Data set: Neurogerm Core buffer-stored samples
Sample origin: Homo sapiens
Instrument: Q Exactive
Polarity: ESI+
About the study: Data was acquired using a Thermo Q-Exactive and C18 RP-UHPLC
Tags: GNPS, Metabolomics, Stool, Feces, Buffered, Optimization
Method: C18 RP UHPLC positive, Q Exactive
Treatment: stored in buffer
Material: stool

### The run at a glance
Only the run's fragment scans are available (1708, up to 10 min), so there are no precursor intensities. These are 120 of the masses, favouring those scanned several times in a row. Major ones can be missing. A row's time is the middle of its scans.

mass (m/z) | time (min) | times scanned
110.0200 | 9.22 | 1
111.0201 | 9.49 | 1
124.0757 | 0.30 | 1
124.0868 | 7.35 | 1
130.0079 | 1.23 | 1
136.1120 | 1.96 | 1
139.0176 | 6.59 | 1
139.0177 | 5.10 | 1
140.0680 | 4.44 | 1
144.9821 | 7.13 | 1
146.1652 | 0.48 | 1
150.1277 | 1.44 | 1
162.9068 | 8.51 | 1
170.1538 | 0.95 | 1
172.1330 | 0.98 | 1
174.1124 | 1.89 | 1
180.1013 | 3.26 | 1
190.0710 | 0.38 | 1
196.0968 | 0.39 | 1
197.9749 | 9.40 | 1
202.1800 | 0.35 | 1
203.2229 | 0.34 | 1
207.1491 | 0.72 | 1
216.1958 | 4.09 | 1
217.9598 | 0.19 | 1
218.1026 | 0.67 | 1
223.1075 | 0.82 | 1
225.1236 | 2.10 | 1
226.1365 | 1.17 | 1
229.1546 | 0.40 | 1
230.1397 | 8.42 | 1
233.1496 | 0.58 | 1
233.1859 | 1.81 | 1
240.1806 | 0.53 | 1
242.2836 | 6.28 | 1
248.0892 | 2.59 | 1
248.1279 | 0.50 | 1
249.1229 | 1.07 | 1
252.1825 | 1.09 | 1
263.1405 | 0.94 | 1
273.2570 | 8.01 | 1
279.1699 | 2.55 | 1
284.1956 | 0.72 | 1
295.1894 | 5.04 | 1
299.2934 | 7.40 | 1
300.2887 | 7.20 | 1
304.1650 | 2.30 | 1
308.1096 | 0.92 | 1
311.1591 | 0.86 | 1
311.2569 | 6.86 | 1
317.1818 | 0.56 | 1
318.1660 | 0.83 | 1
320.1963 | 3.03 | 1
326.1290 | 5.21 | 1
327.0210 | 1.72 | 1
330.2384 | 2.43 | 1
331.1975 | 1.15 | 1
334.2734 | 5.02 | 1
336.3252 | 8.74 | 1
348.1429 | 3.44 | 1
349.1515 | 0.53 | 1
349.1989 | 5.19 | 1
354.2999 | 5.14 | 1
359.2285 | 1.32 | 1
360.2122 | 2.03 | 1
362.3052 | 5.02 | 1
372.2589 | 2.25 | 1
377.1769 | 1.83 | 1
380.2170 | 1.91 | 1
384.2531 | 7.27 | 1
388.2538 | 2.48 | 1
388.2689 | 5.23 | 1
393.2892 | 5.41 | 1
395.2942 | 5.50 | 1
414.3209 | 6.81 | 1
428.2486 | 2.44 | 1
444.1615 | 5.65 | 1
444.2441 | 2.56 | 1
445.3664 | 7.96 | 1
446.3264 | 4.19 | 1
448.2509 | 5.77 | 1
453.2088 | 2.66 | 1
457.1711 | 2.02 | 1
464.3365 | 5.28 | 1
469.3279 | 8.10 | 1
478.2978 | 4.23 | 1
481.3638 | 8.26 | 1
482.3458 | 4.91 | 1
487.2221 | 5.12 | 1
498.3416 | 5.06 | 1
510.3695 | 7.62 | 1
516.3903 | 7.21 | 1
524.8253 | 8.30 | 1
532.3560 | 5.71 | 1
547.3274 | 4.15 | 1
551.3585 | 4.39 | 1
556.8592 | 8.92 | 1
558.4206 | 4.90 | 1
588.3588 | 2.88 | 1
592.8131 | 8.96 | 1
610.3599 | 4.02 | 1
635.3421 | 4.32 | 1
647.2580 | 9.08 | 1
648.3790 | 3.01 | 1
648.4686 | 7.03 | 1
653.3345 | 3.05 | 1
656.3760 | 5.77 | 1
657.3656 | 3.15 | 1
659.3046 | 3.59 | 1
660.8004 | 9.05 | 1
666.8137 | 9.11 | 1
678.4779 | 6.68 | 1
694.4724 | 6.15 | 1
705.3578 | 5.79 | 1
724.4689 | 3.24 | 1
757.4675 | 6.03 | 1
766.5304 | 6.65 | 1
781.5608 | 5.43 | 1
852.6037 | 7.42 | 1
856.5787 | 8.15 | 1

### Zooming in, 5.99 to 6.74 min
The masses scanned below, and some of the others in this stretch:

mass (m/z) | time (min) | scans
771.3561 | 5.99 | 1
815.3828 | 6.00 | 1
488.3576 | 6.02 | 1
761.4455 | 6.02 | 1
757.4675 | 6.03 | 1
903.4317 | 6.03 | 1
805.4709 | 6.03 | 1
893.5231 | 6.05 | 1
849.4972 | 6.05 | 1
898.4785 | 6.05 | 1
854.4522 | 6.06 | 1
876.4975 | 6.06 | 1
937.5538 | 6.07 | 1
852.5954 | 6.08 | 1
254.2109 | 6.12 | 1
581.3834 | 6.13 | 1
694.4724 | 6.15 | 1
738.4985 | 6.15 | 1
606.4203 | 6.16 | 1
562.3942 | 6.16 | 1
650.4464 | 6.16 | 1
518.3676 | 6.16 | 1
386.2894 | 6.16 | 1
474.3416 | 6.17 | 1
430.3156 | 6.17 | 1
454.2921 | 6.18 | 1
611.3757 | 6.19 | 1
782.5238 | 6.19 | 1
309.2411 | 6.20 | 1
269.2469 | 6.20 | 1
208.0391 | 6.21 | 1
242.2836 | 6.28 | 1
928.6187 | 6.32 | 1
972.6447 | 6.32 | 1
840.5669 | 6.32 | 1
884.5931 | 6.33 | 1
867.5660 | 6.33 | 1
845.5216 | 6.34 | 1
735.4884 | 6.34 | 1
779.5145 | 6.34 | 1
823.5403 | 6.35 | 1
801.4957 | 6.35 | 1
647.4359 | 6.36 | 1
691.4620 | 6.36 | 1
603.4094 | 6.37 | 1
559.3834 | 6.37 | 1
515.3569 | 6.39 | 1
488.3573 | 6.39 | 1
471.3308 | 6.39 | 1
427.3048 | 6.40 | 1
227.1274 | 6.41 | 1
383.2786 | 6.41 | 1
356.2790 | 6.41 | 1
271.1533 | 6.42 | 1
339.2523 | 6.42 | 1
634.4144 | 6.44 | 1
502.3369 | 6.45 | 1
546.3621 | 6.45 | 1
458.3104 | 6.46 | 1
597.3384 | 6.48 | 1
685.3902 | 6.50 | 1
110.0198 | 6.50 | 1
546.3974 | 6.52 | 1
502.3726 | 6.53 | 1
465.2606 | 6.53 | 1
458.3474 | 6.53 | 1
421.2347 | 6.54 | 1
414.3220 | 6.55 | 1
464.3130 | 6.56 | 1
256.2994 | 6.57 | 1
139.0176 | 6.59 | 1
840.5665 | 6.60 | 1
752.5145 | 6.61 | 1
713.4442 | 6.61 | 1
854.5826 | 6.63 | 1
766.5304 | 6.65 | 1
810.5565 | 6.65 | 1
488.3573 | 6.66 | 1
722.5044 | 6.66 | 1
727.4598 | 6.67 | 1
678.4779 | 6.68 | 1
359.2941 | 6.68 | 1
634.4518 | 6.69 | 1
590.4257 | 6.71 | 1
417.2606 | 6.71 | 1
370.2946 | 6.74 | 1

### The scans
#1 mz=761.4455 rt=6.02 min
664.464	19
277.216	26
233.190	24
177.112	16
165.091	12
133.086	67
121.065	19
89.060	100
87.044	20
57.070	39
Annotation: By mass alone: 133.086 C6H13O3+, 121.065 C8H9O+, 89.060 C4H9O2+, 87.044 C4H7O2+, 57.070 C4H9+. Possible markers: 133.086 (polyethylene glycol unit), 89.060 (polyethylene glycol unit).

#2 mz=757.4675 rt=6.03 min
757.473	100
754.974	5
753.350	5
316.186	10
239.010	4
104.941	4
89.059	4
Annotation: Tentative composition C38H70NaO13+. This ion alone may not settle the call.
Peaks: 89.059: C4H9O2+; 757.473: C38H70NaO13+ precursor

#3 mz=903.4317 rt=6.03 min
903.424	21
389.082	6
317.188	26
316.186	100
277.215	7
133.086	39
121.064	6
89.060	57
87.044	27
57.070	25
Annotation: By mass alone: 89.060 C4H9O2+, 87.044 C4H7O2+, 57.070 C4H9+. Possible markers: 89.060 (polyethylene glycol unit).

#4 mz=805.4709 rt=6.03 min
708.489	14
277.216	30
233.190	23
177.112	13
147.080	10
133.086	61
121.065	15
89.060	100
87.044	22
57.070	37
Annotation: By mass alone: 121.065 C8H9O+, 89.060 C4H9O2+, 87.044 C4H7O2+, 57.070 C4H9+. Possible markers: 89.060 (polyethylene glycol unit).

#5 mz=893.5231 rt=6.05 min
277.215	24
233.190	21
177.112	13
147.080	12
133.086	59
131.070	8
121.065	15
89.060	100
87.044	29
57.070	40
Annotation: By mass alone: 89.060 C4H9O2+, 87.044 C4H7O2+, 57.070 C4H9+. Possible markers: 89.060 (polyethylene glycol unit).

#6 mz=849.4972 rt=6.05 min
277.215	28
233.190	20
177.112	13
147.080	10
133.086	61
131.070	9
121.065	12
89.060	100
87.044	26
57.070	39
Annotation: By mass alone: 133.086 C6H13O3+, 131.070 C6H11O3+, 121.065 C8H9O+, 89.060 C4H9O2+, 87.044 C4H7O2+, 57.070 C4H9+. Possible markers: 133.086 (polyethylene glycol unit), 89.060 (polyethylene glycol unit).

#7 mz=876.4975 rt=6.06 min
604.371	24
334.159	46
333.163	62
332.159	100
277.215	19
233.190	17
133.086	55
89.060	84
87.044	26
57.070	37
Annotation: By mass alone: 133.086 C6H13O3+, 89.060 C4H9O2+, 87.044 C4H7O2+, 57.070 C4H9+. Possible markers: 133.086 (polyethylene glycol unit), 89.060 (polyethylene glycol unit).

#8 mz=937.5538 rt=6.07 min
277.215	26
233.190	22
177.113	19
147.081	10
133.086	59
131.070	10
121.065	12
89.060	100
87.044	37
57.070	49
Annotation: Tentative composition C50H81O16+.
Peaks: 57.070: C4H9+; 87.044: C4H7O2+; 89.060: C4H9O2+; 121.065: C8H9O+; 131.070: C6H11O3+; 133.086: C6H13O3+; 147.081: C10H11O+; 177.113: C8H17O4+; 233.190: C16H25O+; 277.215: C18H29O2+

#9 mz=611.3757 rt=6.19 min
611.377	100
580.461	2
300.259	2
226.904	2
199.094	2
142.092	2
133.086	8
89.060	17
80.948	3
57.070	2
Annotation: Ion C31H56NaO10+, likely [M+Na]+ of C31H56O10; structure open. This ion alone may not settle the call.
Peaks: 57.070: C4H9+; 89.060: C4H9O2+; 133.086: C6H13O3+; 199.094: C8H16NaO4+; 611.377: C31H56NaO10+ precursor

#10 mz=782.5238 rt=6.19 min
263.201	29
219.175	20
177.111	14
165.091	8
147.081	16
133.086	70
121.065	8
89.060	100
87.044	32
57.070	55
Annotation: Ion C39H76NO14+, likely [M+NH4]+ of C39H72O14; structure open.
Peaks: 57.070: C4H9+; 87.044: C4H7O2+; 89.060: C4H9O2+; 121.065: C8H9O+; 133.086: C6H13O3+; 147.081: C10H11O+; 165.091: C10H13O2+; 177.111: C8H17O4+; 219.175: C15H23O+; 263.201: C17H27O2+

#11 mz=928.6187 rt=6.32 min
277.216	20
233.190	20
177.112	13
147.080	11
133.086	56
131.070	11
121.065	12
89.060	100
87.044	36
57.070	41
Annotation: Tentatively CC(C)(C)CC(C)(C)c1ccc(OCCOCCOCCOCCOCCOCCOCCOCCOCCOCCOCCOCCOCCOCCOCCOCCO)cc1 or a related isomer (C46H86O17, [M+NH4]+).
Structure candidates for C46H86O17 [M+NH4]+, most likely first: CC(C)(C)CC(C)(C)c1ccc(OCCOCCOCCOCCOCCOCCOCCOCCOCCOCCOCCOCCOCCOCCOCCOCCO)cc1: 0.32; CCCCCCCCc1ccc(OCCOCCOCCOCCOCCOCCOCCOCCOCCOCCOCCOCCOCCOCCOCCOCCO)cc1: 0.14; something else: 0.54
Peaks: 57.070: C4H9+; 87.044: C4H7O2+; 89.060: C4H9O2+; 121.065: C8H9O+; 131.070: C6H11O3+; 133.086: C6H13O3+; 147.080: C10H11O+; 177.112: C8H17O4+; 233.190: C16H25O+; 277.216: C18H29O2+

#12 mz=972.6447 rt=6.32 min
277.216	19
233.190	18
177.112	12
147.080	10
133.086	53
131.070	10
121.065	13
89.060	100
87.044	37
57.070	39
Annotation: Ion C48H94NO18+, likely [M+NH4]+ of C48H90O18; structure open.
Structure candidates for C48H90O18 [M+NH4]+, most likely first: CC(C)(C)CC(C)(C)c1ccc(OCCOCCOCCOCCOCCOCCOCCOCCOCCOCCOCCOCCOCCOCCOCCOCCOCCO)cc1: 0.41; CCCCCCCCc1ccc(OCCOCCOCCOCCOCCOCCOCCOCCOCCOCCOCCOCCOCCOCCOCCOCCOCCO)cc1: 0.09; something else: 0.50
Peaks: 57.070: C4H9+; 87.044: C4H7O2+; 89.060: C4H9O2+; 121.065: C8H9O+; 131.070: C6H11O3+; 133.086: C6H13O3+; 147.080: C10H11O+; 177.112: C8H17O4+; 233.190: C16H25O+; 277.216: C18H29O2+

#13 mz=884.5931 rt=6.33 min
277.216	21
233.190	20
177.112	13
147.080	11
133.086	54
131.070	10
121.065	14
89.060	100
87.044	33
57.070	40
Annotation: Tentatively CC(C)(C)CC(C)(C)c1ccc(OCCOCCOCCOCCOCCOCCOCCOCCOCCOCCOCCOCCOCCOCCOCCO)cc1 (C44H82O16, [M+NH4]+).
Structure candidates for C44H82O16 [M+NH4]+, most likely first: CC(C)(C)CC(C)(C)c1ccc(OCCOCCOCCOCCOCCOCCOCCOCCOCCOCCOCCOCCOCCOCCOCCO)cc1: 0.55; something else: 0.45
Peaks: 57.070: C4H9+; 87.044: C4H7O2+; 89.060: C4H9O2+; 121.065: C8H9O+; 131.070: C6H11O3+; 133.086: C6H13O3+; 147.080: C10H11O+; 177.112: C8H17O4+; 233.190: C16H25O+; 277.216: C18H29O2+

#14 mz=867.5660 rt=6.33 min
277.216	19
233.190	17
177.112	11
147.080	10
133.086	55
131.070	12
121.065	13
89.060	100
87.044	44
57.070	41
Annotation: Appears at about the same time as scan 13, and together they fit one molecule, C44H82O16, as [M+NH4]+ there and [M+H]+ here. That would make the ion C44H83O16+.
Structure candidates for C44H82O16 [M+H]+, most likely first: CC(C)(C)CC(C)(C)c1ccc(OCCOCCOCCOCCOCCOCCOCCOCCOCCOCCOCCOCCOCCOCCOCCO)cc1: 0.41; CCCCCCCCc1ccc(OCCOCCOCCOCCOCCOCCOCCOCCOCCOCCOCCOCCOCCOCCOCCO)cc1: 0.13; something else: 0.46
Peaks: 57.070: C4H9+; 87.044: C4H7O2+; 89.060: C4H9O2+; 121.065: C8H9O+; 131.070: C6H11O3+; 133.086: C6H13O3+; 147.080: C10H11O+; 177.112: C8H17O4+; 233.190: C16H25O+; 277.216: C18H29O2+

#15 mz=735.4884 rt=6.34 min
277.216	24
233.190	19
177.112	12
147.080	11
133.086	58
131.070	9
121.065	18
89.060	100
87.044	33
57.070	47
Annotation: Tentatively CC(C)(C)CC(C)(C)c1ccc(OCCOCCOCCOCCOCCOCCOCCOCCOCCOCCOCCOCCO)cc1 (C38H70O13, [M+H]+). Class: Benzene and substituted derivatives.
Structure candidates for C38H70O13 [M+H]+, most likely first: CC(C)(C)CC(C)(C)c1ccc(OCCOCCOCCOCCOCCOCCOCCOCCOCCOCCOCCOCCO)cc1: 0.53; CCCCCCCCc1ccc(OCCOCCOCCOCCOCCOCCOCCOCCOCCOCCOCCOCCO)cc1: 0.06; something else: 0.41
Peaks: 57.070: C4H9+; 87.044: C4H7O2+; 89.060: C4H9O2+; 121.065: C8H9O+; 131.070: C6H11O3+; 133.086: C6H13O3+; 147.080: C10H11O+; 177.112: C8H17O4+; 233.190: C16H25O+; 277.216: C18H29O2+

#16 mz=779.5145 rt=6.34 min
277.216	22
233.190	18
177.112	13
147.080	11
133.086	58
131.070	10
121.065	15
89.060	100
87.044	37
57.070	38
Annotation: Tentatively Triton X-100.13, CC(C)(C)CC(C)(C)c1ccc(OCCOCCOCCOCCOCCOCCOCCOCCOCCOCCOCCOCCOCCO)cc1 (C40H74O14, [M+H]+). Class: Benzene and substituted derivatives.
Structure candidates for C40H74O14 [M+H]+, most likely first: Triton X-100.13, CC(C)(C)CC(C)(C)c1ccc(OCCOCCOCCOCCOCCOCCOCCOCCOCCOCCOCCOCCOCCO)cc1: 0.54; CCCCCCCCc1ccc(OCCOCCOCCOCCOCCOCCOCCOCCOCCOCCOCCOCCOCCO)cc1: 0.05; something else: 0.41
Peaks: 57.070: C4H9+; 87.044: C4H7O2+; 89.060: C4H9O2+; 121.065: C8H9O+; 131.070: C6H11O3+; 133.086: C6H13O3+; 147.080: C10H11O+; 177.112: C8H17O4+; 233.190: C16H25O+; 277.216: C18H29O2+

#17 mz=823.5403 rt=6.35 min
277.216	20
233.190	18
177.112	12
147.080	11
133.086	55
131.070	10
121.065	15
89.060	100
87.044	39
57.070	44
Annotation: Tentative composition C42H79O15+.
Peaks: 57.070: C4H9+; 87.044: C4H7O2+; 89.060: C4H9O2+; 121.065: C8H9O+; 131.070: C6H11O3+; 133.086: C6H13O3+; 147.080: C10H11O+; 177.112: C8H17O4+; 233.190: C16H25O+; 277.216: C18H29O2+

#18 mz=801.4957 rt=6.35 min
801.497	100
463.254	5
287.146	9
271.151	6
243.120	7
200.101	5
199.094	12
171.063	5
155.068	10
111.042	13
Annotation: Appears at about the same time as scan 16, and together they fit one molecule, C40H74O14, as [M+H]+ there and [M+Na]+ here. Tentatively Triton X-100.13, CC(C)(C)CC(C)(C)c1ccc(OCCOCCOCCOCCOCCOCCOCCOCCOCCOCCOCCOCCOCCO)cc1 (C40H74O14, [M+Na]+).
Structure candidates for C40H74O14 [M+Na]+, most likely first: Triton X-100.13, CC(C)(C)CC(C)(C)c1ccc(OCCOCCOCCOCCOCCOCCOCCOCCOCCOCCOCCOCCOCCO)cc1: 0.54; CCCCCCCCc1ccc(OCCOCCOCCOCCOCCOCCOCCOCCOCCOCCOCCOCCOCCO)cc1: 0.05; something else: 0.41
Peaks: 111.042: C4H8NaO2+; 155.068: C6H12NaO3+; 171.063: C6H12NaO4+; 199.094: C8H16NaO4+; 243.120: C10H20NaO5+; 271.151: C12H24NaO5+; 287.146: C12H24NaO6+; 463.254: C22H39O10+; 801.497: C40H74NaO14+ precursor

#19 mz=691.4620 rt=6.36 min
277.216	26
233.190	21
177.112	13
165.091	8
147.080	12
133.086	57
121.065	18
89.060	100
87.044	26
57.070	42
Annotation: Tentatively Octoxynol-11, CC(C)(C)CC(C)(C)c1ccc(OCCOCCOCCOCCOCCOCCOCCOCCOCCOCCOCCO)cc1 (C36H66O12, [M+H]+). Class: Benzene and substituted derivatives.
Structure candidates for C36H66O12 [M+H]+, most likely first: Octoxynol-11, CC(C)(C)CC(C)(C)c1ccc(OCCOCCOCCOCCOCCOCCOCCOCCOCCOCCOCCO)cc1: 0.53; CCCCCCCCc1ccc(OCCOCCOCCOCCOCCOCCOCCOCCOCCOCCOCCO)cc1: 0.05; something else: 0.42
Peaks: 57.070: C4H9+; 87.044: C4H7O2+; 89.060: C4H9O2+; 121.065: C8H9O+; 133.086: C6H13O3+; 147.080: C10H11O+; 165.091: C10H13O2+; 177.112: C8H17O4+; 233.190: C16H25O+; 277.216: C18H29O2+

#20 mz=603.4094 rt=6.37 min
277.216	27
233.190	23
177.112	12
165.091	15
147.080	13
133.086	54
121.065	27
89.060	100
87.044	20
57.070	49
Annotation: Tentatively Igepal CA, CC(C)(C)CC(C)(C)c1ccc(OCCOCCOCCOCCOCCOCCOCCOCCOCCO)cc1 (C32H58O10, [M+H]+). Class: Benzene and substituted derivatives.
Structure candidates for C32H58O10 [M+H]+, most likely first: Igepal CA, CC(C)(C)CC(C)(C)c1ccc(OCCOCCOCCOCCOCCOCCOCCOCCOCCO)cc1: 0.58; something else: 0.42
Peaks: 57.070: C4H9+; 87.044: C4H7O2+; 89.060: C4H9O2+; 121.065: C8H9O+; 133.086: C6H13O3+; 147.080: C10H11O+; 165.091: C10H13O2+; 177.112: C8H17O4+; 233.190: C16H25O+; 277.216: C18H29O2+

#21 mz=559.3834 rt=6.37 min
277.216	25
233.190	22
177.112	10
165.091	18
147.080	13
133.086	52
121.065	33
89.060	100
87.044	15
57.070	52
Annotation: Likely Anapoe-X-114, CC(C)(C)CC(C)(C)c1ccc(OCCOCCOCCOCCOCCOCCOCCOCCO)cc1 (C30H54O9, [M+H]+).
Structure candidates for C30H54O9 [M+H]+, most likely first: Anapoe-X-114, CC(C)(C)CC(C)(C)c1ccc(OCCOCCOCCOCCOCCOCCOCCOCCO)cc1: 0.70; something else: 0.30
Peaks: 57.070: C4H9+; 87.044: C4H7O2+; 89.060: C4H9O2+; 121.065: C8H9O+; 133.086: C6H13O3+; 147.080: C10H11O+; 165.091: C10H13O2+; 177.112: C8H17O4+; 233.190: C16H25O+; 277.216: C18H29O2+

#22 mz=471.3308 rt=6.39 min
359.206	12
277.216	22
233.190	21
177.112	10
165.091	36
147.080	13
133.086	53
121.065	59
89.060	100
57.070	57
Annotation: Tentatively CC(C)(C)CC(C)(C)c1ccc(OCCOCCOCCOCCOCCOCCO)cc1 (C26H46O7, [M+H]+).
Structure candidates for C26H46O7 [M+H]+, most likely first: CC(C)(C)CC(C)(C)c1ccc(OCCOCCOCCOCCOCCOCCO)cc1: 0.69; something else: 0.31
Peaks: 57.070: C4H9+; 121.065: C8H9O+; 147.080: C10H11O+; 165.091: C10H13O2+; 233.190: C16H25O+; 277.216: C18H29O2+ (loss of C8H18O5); 359.206: C18H31O7+ (loss of C8H16)

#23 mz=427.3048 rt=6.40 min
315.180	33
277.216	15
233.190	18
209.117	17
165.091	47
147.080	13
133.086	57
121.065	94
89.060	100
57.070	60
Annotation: Tentatively CC(C)(C)CC(C)(C)c1ccc(OCCOCCOCCOCCOCCO)cc1 (C24H42O6, [M+H]+).
Structure candidates for C24H42O6 [M+H]+, most likely first: CC(C)(C)CC(C)(C)c1ccc(OCCOCCOCCOCCOCCO)cc1: 0.70; something else: 0.30
Peaks: 57.070: C4H9+; 121.065: C8H9O+; 147.080: C10H11O+; 165.091: C10H13O2+; 209.117: C12H17O3+; 233.190: C16H25O+ (loss of C8H18O5); 277.216: C18H29O2+ (loss of C6H14O4); 315.180: C16H27O6+ (loss of C8H16)

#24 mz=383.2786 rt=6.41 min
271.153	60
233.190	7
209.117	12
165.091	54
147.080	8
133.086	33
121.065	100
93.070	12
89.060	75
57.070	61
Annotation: Likely Triton X-45(n=4), CC(C)(C)CC(C)(C)c1ccc(OCCOCCOCCOCCO)cc1 (C22H38O5, [M+H]+). Class: Benzene and substituted derivatives.
Structure candidates for C22H38O5 [M+H]+, most likely first: Triton X-45(n=4), CC(C)(C)CC(C)(C)c1ccc(OCCOCCOCCOCCO)cc1: 0.77; something else: 0.23
Peaks: 57.070: C4H9+; 93.070: C7H9+; 121.065: C8H9O+; 147.080: C10H11O+; 165.091: C10H13O2+; 209.117: C12H17O3+ (loss of C10H22O2); 233.190: C16H25O+ (loss of C6H14O4); 271.153: C14H23O5+ (loss of C8H16)

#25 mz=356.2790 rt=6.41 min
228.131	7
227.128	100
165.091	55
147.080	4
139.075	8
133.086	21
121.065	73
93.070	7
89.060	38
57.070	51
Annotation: Tentatively CC(C)(C)CC(C)(C)c1ccc(OCCOCCOCCO)cc1 or a related isomer (C20H34O4, [M+NH4]+). Class: Benzene and substituted derivatives.
Structure candidates for C20H34O4 [M+NH4]+, most likely first: CC(C)(C)CC(C)(C)c1ccc(OCCOCCOCCO)cc1: 0.45; something else: 0.55
Peaks: 57.070: C4H9+; 93.070: C7H9+; 121.065: C8H9O+; 139.075: C8H11O2+; 147.080: C10H11O+; 165.091: C10H13O2+; 227.128: C12H19O4+ (loss of C8H19N)

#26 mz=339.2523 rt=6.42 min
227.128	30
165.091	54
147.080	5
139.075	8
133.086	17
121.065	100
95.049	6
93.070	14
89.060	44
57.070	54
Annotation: Tentatively CC(C)(C)CC(C)(C)c1ccc(OCCOCCOCCO)cc1 (C20H34O4, [M+H]+).
Structure candidates for C20H34O4 [M+H]+, most likely first: CC(C)(C)CC(C)(C)c1ccc(OCCOCCOCCO)cc1: 0.64; something else: 0.36
Peaks: 57.070: C4H9+; 93.070: C7H9+; 95.049: C6H7O+; 121.065: C8H9O+; 139.075: C8H11O2+; 147.080: C10H11O+; 165.091: C10H13O2+ (loss of C10H22O2); 227.128: C12H19O4+ (loss of C8H16)

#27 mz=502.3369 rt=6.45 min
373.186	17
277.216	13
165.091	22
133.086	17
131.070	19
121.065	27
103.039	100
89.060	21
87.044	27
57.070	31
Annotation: Tentatively CC(C)(C)CC(C)(C)c1ccc(OCCOCCOCCOCCOCCOCC(=O)O)cc1 (C26H44O8, [M+NH4]+).
Structure candidates for C26H44O8 [M+NH4]+, most likely first: CC(C)(C)CC(C)(C)c1ccc(OCCOCCOCCOCCOCCOCC(=O)O)cc1: 0.58; CCCCCCCCc1ccc(OCCOCCOCCOCCOCCOCC(=O)O)cc1: 0.12; CCCCCC(C)(C)c1ccc(OCCOCCOCCOCCOCCOCC(=O)O)cc1: 0.03; something else: 0.27
Peaks: 57.070: C4H9+; 87.044: C4H7O2+; 89.060: C4H9O2+; 103.039: C4H7O3+; 121.065: C8H9O+; 131.070: C6H11O3+; 133.086: C6H13O3+; 165.091: C10H13O2+; 277.216: C18H29O2+; 373.186: C18H29O8+ (loss of C8H19N)

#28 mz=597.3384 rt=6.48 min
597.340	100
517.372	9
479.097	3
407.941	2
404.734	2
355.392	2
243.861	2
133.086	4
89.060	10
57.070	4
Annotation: Ion C30H54KO9+, likely [M+K]+ of C30H54O9; structure open. This ion alone may not settle the call.
Peaks: 57.070: C4H9+; 89.060: C4H9O2+; 133.086: C6H13O3+; 355.392: C24H51O+; 517.372: C28H53O8+ (loss of C2HKO); 597.340: C30H54KO9+ precursor

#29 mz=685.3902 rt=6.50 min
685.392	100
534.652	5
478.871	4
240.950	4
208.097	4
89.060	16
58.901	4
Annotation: Tentative composition C34H62KO11+. This ion alone may not settle the call.

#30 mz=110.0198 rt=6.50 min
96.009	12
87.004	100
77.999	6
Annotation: Reads as inorganic or metal-containing ion. This scan alone may not settle the call.

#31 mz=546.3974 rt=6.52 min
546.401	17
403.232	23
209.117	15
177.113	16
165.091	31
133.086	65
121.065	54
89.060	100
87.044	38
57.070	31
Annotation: Ion C29H56NO8+, likely [M+NH4]+ of C29H52O8; structure open.
Structure candidates for C29H52O8 [M+NH4]+, most likely first: CCCCCCC(C)(C)c1ccc(OCCOCCOCCOCCOCCOCCOCCO)cc1: 0.18; CCCCCCCCCc1ccc(OCCOCCOCCOCCOCCOCCOCCO)cc1: 0.17; something else: 0.65
Peaks: 57.070: C4H9+; 87.044: C4H7O2+; 121.065: C8H9O+; 165.091: C10H13O2+; 209.117: C12H17O3+; 403.232: C20H35O8+ (loss of C9H21N); 546.401: C29H56NO8+ precursor

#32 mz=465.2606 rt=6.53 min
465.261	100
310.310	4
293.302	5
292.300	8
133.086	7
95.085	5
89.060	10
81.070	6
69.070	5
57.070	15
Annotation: Tentatively CC(C)(C)CC(C)(C)c1ccc(OCCOCCOCCOCCOCCO)cc1 (C24H42O6, [M+K]+). This ion alone may not settle the call.
Peaks: 57.070: C4H9+; 69.070: C5H9+; 81.070: C6H9+; 95.085: C7H11+; 465.261: C24H42KO6+ precursor

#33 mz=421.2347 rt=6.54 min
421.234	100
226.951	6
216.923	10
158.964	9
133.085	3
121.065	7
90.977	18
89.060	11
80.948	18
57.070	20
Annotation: By mass alone: 89.060 C4H9O2+, 57.070 C4H9+. Possible markers: 89.060 (polyethylene glycol unit).

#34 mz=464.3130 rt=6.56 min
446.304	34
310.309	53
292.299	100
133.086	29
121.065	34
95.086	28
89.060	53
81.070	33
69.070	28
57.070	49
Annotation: Tentatively the lipid LPE O-18:2 (C23H46NO6P, [M+H]+).
Peaks: 57.070: C4H9+; 69.070: C5H9+; 81.070: C6H9+; 95.086: C7H11+; 121.065: C8H9O+; 292.299: C20H38N+ (loss of C3H9O6P); 310.309: C20H40NO+ (loss of C3H7O5P); 446.304: C23H45NO5P+ (loss of H2O)

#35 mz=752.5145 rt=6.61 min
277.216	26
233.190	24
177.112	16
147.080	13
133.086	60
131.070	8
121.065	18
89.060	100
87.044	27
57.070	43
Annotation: Likely CC(C)(C)CC(C)(C)c1ccc(OCCOCCOCCOCCOCCOCCOCCOCCOCCOCCOCCOCCO)cc1 (C38H70O13, [M+NH4]+). Class: Benzene and substituted derivatives.
Structure candidates for C38H70O13 [M+NH4]+, most likely first: CC(C)(C)CC(C)(C)c1ccc(OCCOCCOCCOCCOCCOCCOCCOCCOCCOCCOCCOCCO)cc1: 0.75; CCCCCCCCc1ccc(OCCOCCOCCOCCOCCOCCOCCOCCOCCOCCOCCOCCO)cc1: 0.04; something else: 0.21
Peaks: 57.070: C4H9+; 87.044: C4H7O2+; 89.060: C4H9O2+; 121.065: C8H9O+; 131.070: C6H11O3+; 133.086: C6H13O3+; 147.080: C10H11O+; 177.112: C8H17O4+; 233.190: C16H25O+; 277.216: C18H29O2+

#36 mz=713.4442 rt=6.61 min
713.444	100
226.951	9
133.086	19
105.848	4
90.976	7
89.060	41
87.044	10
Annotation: Likely Octoxynol-11, CC(C)(C)CC(C)(C)c1ccc(OCCOCCOCCOCCOCCOCCOCCOCCOCCOCCOCCO)cc1 (C36H66O12, [M+Na]+). Class: Benzene and substituted derivatives. This ion alone may not settle the call.
Peaks: 87.044: C4H7O2+; 89.060: C4H9O2+; 133.086: C6H13O3+; 713.444: C36H66NaO12+ precursor

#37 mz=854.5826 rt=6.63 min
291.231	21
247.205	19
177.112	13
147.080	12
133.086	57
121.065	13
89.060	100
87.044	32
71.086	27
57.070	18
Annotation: Tentatively CCCCCCCCCc1ccc(OCCOCCOCCOCCOCCOCCOCCOCCOCCOCCOCCOCCOCCOCCO)cc1 or a related isomer (C43H80O15, [M+NH4]+).
Structure candidates for C43H80O15 [M+NH4]+, most likely first: CCCCCCCCCc1ccc(OCCOCCOCCOCCOCCOCCOCCOCCOCCOCCOCCOCCOCCOCCO)cc1: 0.33; CCC(C)CCC(CC)c1ccc(OCCOCCOCCOCCOCCOCCOCCOCCOCCOCCOCCOCCOCCOCCO)cc1: 0.06; CCCCCCC(C)(C)c1ccc(OCCOCCOCCOCCOCCOCCOCCOCCOCCOCCOCCOCCOCCOCCO)cc1: 0.04; something else: 0.57
Peaks: 57.070: C4H9+; 71.086: C5H11+; 87.044: C4H7O2+; 89.060: C4H9O2+; 121.065: C8H9O+; 133.086: C6H13O3+; 147.080: C10H11O+; 177.112: C8H17O4+; 247.205: C17H27O+; 291.231: C19H31O2+

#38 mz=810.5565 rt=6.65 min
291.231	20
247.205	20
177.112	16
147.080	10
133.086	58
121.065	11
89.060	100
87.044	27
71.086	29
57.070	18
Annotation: Tentatively CCCCCCCCCc1ccc(OCCOCCOCCOCCOCCOCCOCCOCCOCCOCCOCCOCCOCCO)cc1 or a related isomer (C41H76O14, [M+NH4]+).
Structure candidates for C41H76O14 [M+NH4]+, most likely first: CCCCCCCCCc1ccc(OCCOCCOCCOCCOCCOCCOCCOCCOCCOCCOCCOCCOCCO)cc1: 0.23; CCCCCCC(C)(C)c1ccc(OCCOCCOCCOCCOCCOCCOCCOCCOCCOCCOCCOCCOCCO)cc1: 0.05; CCC(C)CCC(CC)c1ccc(OCCOCCOCCOCCOCCOCCOCCOCCOCCOCCOCCOCCOCCO)cc1: 0.05; CCCCCC(C)(CC)c1ccc(OCCOCCOCCOCCOCCOCCOCCOCCOCCOCCOCCOCCOCCO)cc1: 0.03; something else: 0.64
Peaks: 57.070: C4H9+; 71.086: C5H11+; 87.044: C4H7O2+; 89.060: C4H9O2+; 121.065: C8H9O+; 133.086: C6H13O3+; 147.080: C10H11O+; 177.112: C8H17O4+; 247.205: C17H27O+; 291.231: C19H31O2+

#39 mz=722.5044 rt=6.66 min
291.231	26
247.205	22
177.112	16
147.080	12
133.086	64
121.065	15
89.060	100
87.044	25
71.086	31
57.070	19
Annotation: Tentatively CCCCCCCCCc1ccc(OCCOCCOCCOCCOCCOCCOCCOCCOCCOCCOCCO)cc1 or a related isomer (C37H68O12, [M+NH4]+). Class: Phenol ethers.
Structure candidates for C37H68O12 [M+NH4]+, most likely first: CCCCCCCCCc1ccc(OCCOCCOCCOCCOCCOCCOCCOCCOCCOCCOCCO)cc1: 0.37; CCCCCCC(C)(C)c1ccc(OCCOCCOCCOCCOCCOCCOCCOCCOCCOCCOCCO)cc1: 0.11; CCC(C)CCC(CC)c1ccc(OCCOCCOCCOCCOCCOCCOCCOCCOCCOCCOCCO)cc1: 0.06; something else: 0.46
Peaks: 57.070: C4H9+; 71.086: C5H11+; 87.044: C4H7O2+; 89.060: C4H9O2+; 121.065: C8H9O+; 133.086: C6H13O3+; 147.080: C10H11O+; 177.112: C8H17O4+; 247.205: C17H27O+; 291.231: C19H31O2+

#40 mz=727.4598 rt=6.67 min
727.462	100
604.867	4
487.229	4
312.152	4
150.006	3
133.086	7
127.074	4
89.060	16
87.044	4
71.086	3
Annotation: Comes out with scan 39, and together they fit one molecule, C37H68O12, as [M+NH4]+ there and [M+Na]+ here. Tentatively CCCCCCCCCc1ccc(OCCOCCOCCOCCOCCOCCOCCOCCOCCOCCOCCO)cc1 or a related isomer (C37H68O12, [M+Na]+). Class: Phenol ethers. This ion alone may not settle the call.
Peaks: 71.086: C5H11+; 87.044: C4H7O2+; 89.060: C4H9O2+; 127.074: C5H12NaO2+; 133.086: C6H13O3+; 312.152: C23H20O+•; 727.462: C37H68NaO12+ precursor

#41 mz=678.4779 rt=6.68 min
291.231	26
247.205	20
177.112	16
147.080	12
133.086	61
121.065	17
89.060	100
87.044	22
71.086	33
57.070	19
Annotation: Tentatively CCCCCCCCCc1ccc(OCCOCCOCCOCCOCCOCCOCCOCCOCCOCCO)cc1 or a related isomer (C35H64O11, [M+NH4]+).
Structure candidates for C35H64O11 [M+NH4]+, most likely first: CCCCCCCCCc1ccc(OCCOCCOCCOCCOCCOCCOCCOCCOCCOCCO)cc1: 0.18; CCCCCCC(C)(C)c1ccc(OCCOCCOCCOCCOCCOCCOCCOCCOCCOCCO)cc1: 0.14; CC(C)CC(C)CC(C)c1ccc(OCCOCCOCCOCCOCCOCCOCCOCCOCCOCCO)cc1: 0.06; something else: 0.62
Peaks: 57.070: C4H9+; 71.086: C5H11+; 87.044: C4H7O2+; 89.060: C4H9O2+; 121.065: C8H9O+; 133.086: C6H13O3+; 147.080: C10H11O+; 177.112: C8H17O4+; 247.205: C17H27O+; 291.231: C19H31O2+

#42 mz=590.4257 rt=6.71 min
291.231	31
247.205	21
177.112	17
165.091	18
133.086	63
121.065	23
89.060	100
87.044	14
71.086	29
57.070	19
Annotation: Tentatively CCCCCCCCCc1ccc(OCCOCCOCCOCCOCCOCCOCCOCCO)cc1 or a related isomer (C31H56O9, [M+NH4]+). Class: Phenol ethers.
Structure candidates for C31H56O9 [M+NH4]+, most likely first: CCCCCCCCCc1ccc(OCCOCCOCCOCCOCCOCCOCCOCCO)cc1: 0.30; CCCCCCC(C)(C)c1ccc(OCCOCCOCCOCCOCCOCCOCCOCCO)cc1: 0.20; something else: 0.50
Peaks: 57.070: C4H9+; 71.086: C5H11+; 87.044: C4H7O2+; 121.065: C8H9O+; 165.091: C10H13O2+; 247.205: C17H27O+; 291.231: C19H31O2+

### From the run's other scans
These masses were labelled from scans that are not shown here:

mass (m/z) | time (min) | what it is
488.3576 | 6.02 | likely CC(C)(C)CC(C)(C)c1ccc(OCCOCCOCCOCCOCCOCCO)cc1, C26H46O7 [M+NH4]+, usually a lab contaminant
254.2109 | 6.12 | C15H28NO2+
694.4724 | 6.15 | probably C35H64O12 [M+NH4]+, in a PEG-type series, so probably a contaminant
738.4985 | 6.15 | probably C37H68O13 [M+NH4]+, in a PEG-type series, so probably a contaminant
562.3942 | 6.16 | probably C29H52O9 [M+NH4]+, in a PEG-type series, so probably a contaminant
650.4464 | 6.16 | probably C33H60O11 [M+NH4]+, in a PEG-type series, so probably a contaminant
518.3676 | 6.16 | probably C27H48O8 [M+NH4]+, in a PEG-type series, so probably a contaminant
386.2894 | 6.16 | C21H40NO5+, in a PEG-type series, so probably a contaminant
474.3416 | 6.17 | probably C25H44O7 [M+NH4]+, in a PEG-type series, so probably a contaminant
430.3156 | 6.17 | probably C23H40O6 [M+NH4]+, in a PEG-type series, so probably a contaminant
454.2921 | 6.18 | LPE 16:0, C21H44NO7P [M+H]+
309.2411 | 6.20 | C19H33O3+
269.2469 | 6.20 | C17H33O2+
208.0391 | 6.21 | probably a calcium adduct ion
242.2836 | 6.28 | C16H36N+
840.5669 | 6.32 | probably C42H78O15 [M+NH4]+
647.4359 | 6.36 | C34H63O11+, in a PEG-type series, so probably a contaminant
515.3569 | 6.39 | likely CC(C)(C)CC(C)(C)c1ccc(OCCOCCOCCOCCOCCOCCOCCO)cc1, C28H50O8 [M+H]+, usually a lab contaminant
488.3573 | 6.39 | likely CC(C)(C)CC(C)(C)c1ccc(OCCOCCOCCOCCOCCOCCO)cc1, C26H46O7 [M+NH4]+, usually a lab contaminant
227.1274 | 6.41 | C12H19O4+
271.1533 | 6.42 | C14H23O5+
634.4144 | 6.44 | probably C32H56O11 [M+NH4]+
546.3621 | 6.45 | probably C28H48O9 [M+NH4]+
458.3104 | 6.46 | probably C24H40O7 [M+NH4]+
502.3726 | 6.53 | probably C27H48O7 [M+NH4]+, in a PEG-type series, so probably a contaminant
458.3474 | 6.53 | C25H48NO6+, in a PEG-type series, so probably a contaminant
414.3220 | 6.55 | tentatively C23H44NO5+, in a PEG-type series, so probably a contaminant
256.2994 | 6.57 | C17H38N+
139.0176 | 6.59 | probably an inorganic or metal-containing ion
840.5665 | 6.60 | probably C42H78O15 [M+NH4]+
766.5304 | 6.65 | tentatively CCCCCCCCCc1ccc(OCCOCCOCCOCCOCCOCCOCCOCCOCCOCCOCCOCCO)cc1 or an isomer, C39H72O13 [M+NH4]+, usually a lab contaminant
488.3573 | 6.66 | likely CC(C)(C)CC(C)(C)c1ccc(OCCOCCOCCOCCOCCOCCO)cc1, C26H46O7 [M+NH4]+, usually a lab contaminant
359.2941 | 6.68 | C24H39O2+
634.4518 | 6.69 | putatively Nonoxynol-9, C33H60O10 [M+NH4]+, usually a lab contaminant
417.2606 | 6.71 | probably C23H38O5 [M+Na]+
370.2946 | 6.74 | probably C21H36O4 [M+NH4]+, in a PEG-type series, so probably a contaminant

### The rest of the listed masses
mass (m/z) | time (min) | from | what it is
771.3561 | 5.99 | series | likely an ethoxylated polymer, in a series with steps of C2H4O
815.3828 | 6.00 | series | likely an ethoxylated polymer, in a series with steps of C2H4O
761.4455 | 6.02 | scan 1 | no label
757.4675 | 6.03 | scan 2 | tentatively C38H70NaO13+
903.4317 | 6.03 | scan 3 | no label
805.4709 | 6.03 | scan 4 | no label
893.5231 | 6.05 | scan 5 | no label
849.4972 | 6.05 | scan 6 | no label
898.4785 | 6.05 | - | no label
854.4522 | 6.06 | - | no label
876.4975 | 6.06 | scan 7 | no label
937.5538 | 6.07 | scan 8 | tentatively C50H81O16+
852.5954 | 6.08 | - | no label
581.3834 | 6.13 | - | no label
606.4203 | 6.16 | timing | probably [M+NH4]+ of the molecule that gives 611.3757 (C31H56O10)
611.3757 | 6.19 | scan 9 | probably C31H56O10 [M+Na]+
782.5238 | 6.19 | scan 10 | probably C39H72O14 [M+NH4]+, in a PEG-type series, so probably a contaminant
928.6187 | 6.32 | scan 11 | tentatively CC(C)(C)CC(C)(C)c1ccc(OCCOCCOCCOCCOCCOCCOCCOCCOCCOCCOCCOCCOCCOCCOCCOCCO)cc1 or an isomer, C46H86O17 [M+NH4]+, usually a lab contaminant
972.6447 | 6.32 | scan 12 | probably C48H90O18 [M+NH4]+
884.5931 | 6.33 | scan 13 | tentatively CC(C)(C)CC(C)(C)c1ccc(OCCOCCOCCOCCOCCOCCOCCOCCOCCOCCOCCOCCOCCOCCOCCO)cc1, C44H82O16 [M+NH4]+, usually a lab contaminant
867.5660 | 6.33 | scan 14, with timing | probably [M+H]+ of the molecule that gives 884.5931 (C44H82O16), usually a lab contaminant
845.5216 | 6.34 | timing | probably [M+Na]+ of the molecule that gives 840.5669 (C42H78O15)
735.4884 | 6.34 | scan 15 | tentatively CC(C)(C)CC(C)(C)c1ccc(OCCOCCOCCOCCOCCOCCOCCOCCOCCOCCOCCOCCO)cc1, C38H70O13 [M+H]+, usually a lab contaminant
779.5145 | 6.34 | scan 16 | tentatively Triton X-100.13, C40H74O14 [M+H]+, usually a lab contaminant
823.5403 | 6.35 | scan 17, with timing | probably [M+H]+ of the molecule that gives 840.5669 (C42H78O15)
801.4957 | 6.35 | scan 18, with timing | probably [M+Na]+ of the molecule that gives 779.5145 (tentatively Triton X-100.13), usually a lab contaminant
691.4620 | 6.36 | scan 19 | tentatively Octoxynol-11, C36H66O12 [M+H]+, usually a lab contaminant
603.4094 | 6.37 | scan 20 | tentatively Igepal CA, C32H58O10 [M+H]+, usually a lab contaminant
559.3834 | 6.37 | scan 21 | likely Anapoe-X-114, C30H54O9 [M+H]+, usually a lab contaminant
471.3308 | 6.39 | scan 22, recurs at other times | tentatively CC(C)(C)CC(C)(C)c1ccc(OCCOCCOCCOCCOCCOCCO)cc1, C26H46O7 [M+H]+, usually a lab contaminant (perhaps background, or a peak's tail)
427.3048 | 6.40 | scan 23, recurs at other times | tentatively CC(C)(C)CC(C)(C)c1ccc(OCCOCCOCCOCCOCCO)cc1, C24H42O6 [M+H]+, usually a lab contaminant (perhaps background, or a peak's tail)
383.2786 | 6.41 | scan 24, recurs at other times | likely Triton X-45(n=4), C22H38O5 [M+H]+, usually a lab contaminant (perhaps background, or a peak's tail)
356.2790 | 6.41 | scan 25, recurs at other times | tentatively CC(C)(C)CC(C)(C)c1ccc(OCCOCCOCCO)cc1 or an isomer, C20H34O4 [M+NH4]+, usually a lab contaminant (perhaps background, or a peak's tail)
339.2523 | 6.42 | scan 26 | tentatively CC(C)(C)CC(C)(C)c1ccc(OCCOCCOCCO)cc1, C20H34O4 [M+H]+, usually a lab contaminant
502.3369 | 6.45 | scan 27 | tentatively CC(C)(C)CC(C)(C)c1ccc(OCCOCCOCCOCCOCCOCC(=O)O)cc1, C26H44O8 [M+NH4]+, usually a lab contaminant
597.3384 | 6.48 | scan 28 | probably C30H54O9 [M+K]+
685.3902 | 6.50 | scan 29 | tentatively C34H62KO11+
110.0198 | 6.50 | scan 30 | probably an inorganic or metal-containing ion
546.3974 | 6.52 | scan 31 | probably C29H52O8 [M+NH4]+, in a PEG-type series, so probably a contaminant
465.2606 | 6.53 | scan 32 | tentatively CC(C)(C)CC(C)(C)c1ccc(OCCOCCOCCOCCOCCO)cc1, C24H42O6 [M+K]+, usually a lab contaminant
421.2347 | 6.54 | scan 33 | no label
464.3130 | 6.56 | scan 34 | tentatively LPE O-18:2, C23H46NO6P [M+H]+
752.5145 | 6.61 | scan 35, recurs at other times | likely CC(C)(C)CC(C)(C)c1ccc(OCCOCCOCCOCCOCCOCCOCCOCCOCCOCCOCCOCCO)cc1, C38H70O13 [M+NH4]+, usually a lab contaminant (perhaps background, or a peak's tail)
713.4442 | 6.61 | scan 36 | likely Octoxynol-11, C36H66O12 [M+Na]+, usually a lab contaminant
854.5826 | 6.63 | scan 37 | tentatively CCCCCCCCCc1ccc(OCCOCCOCCOCCOCCOCCOCCOCCOCCOCCOCCOCCOCCOCCO)cc1 or an isomer, C43H80O15 [M+NH4]+, usually a lab contaminant
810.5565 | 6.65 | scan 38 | tentatively CCCCCCCCCc1ccc(OCCOCCOCCOCCOCCOCCOCCOCCOCCOCCOCCOCCOCCO)cc1 or an isomer, C41H76O14 [M+NH4]+, usually a lab contaminant
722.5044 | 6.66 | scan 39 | tentatively CCCCCCCCCc1ccc(OCCOCCOCCOCCOCCOCCOCCOCCOCCOCCOCCO)cc1 or an isomer, C37H68O12 [M+NH4]+, usually a lab contaminant
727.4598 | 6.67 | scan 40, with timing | probably [M+Na]+ of the molecule that gives 722.5044 (C37H68O12), usually a lab contaminant
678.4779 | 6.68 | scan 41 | tentatively CCCCCCCCCc1ccc(OCCOCCOCCOCCOCCOCCOCCOCCOCCOCCO)cc1 or an isomer, C35H64O11 [M+NH4]+, usually a lab contaminant
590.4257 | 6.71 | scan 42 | tentatively CCCCCCCCCc1ccc(OCCOCCOCCOCCOCCOCCOCCOCCO)cc1 or an isomer, C31H56O9 [M+NH4]+, usually a lab contaminant

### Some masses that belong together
- At 6.19 min, 2 masses probably come from one molecule, C31H56O10: 611.3757 [M+Na]+ and 606.4203 [M+NH4]+.
- At 6.32 min, 3 masses probably come from one molecule, C42H78O15: 840.5669 [M+NH4]+, 823.5403 [M+H]+ and 845.5216 [M+Na]+.
- At 6.33 min, 2 masses probably come from one molecule, tentatively CC(C)(C)CC(C)(C)c1ccc(OCCOCCOCCOCCOCCOCCOCCOCCOCCOCCOCCOCCOCCOCCOCCO)cc1 (C44H82O16), usually a lab contaminant: 884.5931 [M+NH4]+ and 867.5660 [M+H]+.
- At 6.34 min, 2 masses probably come from one molecule, tentatively Triton X-100.13 (C40H74O14), usually a lab contaminant: 779.5145 [M+H]+ and 801.4957 [M+Na]+.
- At 6.66 min, 2 masses probably come from one molecule, tentatively CCCCCCCCCc1ccc(OCCOCCOCCOCCOCCOCCOCCOCCOCCOCCOCCO)cc1 or an isomer (C37H68O12), usually a lab contaminant: 722.5044 [M+NH4]+ and 727.4598 [M+Na]+.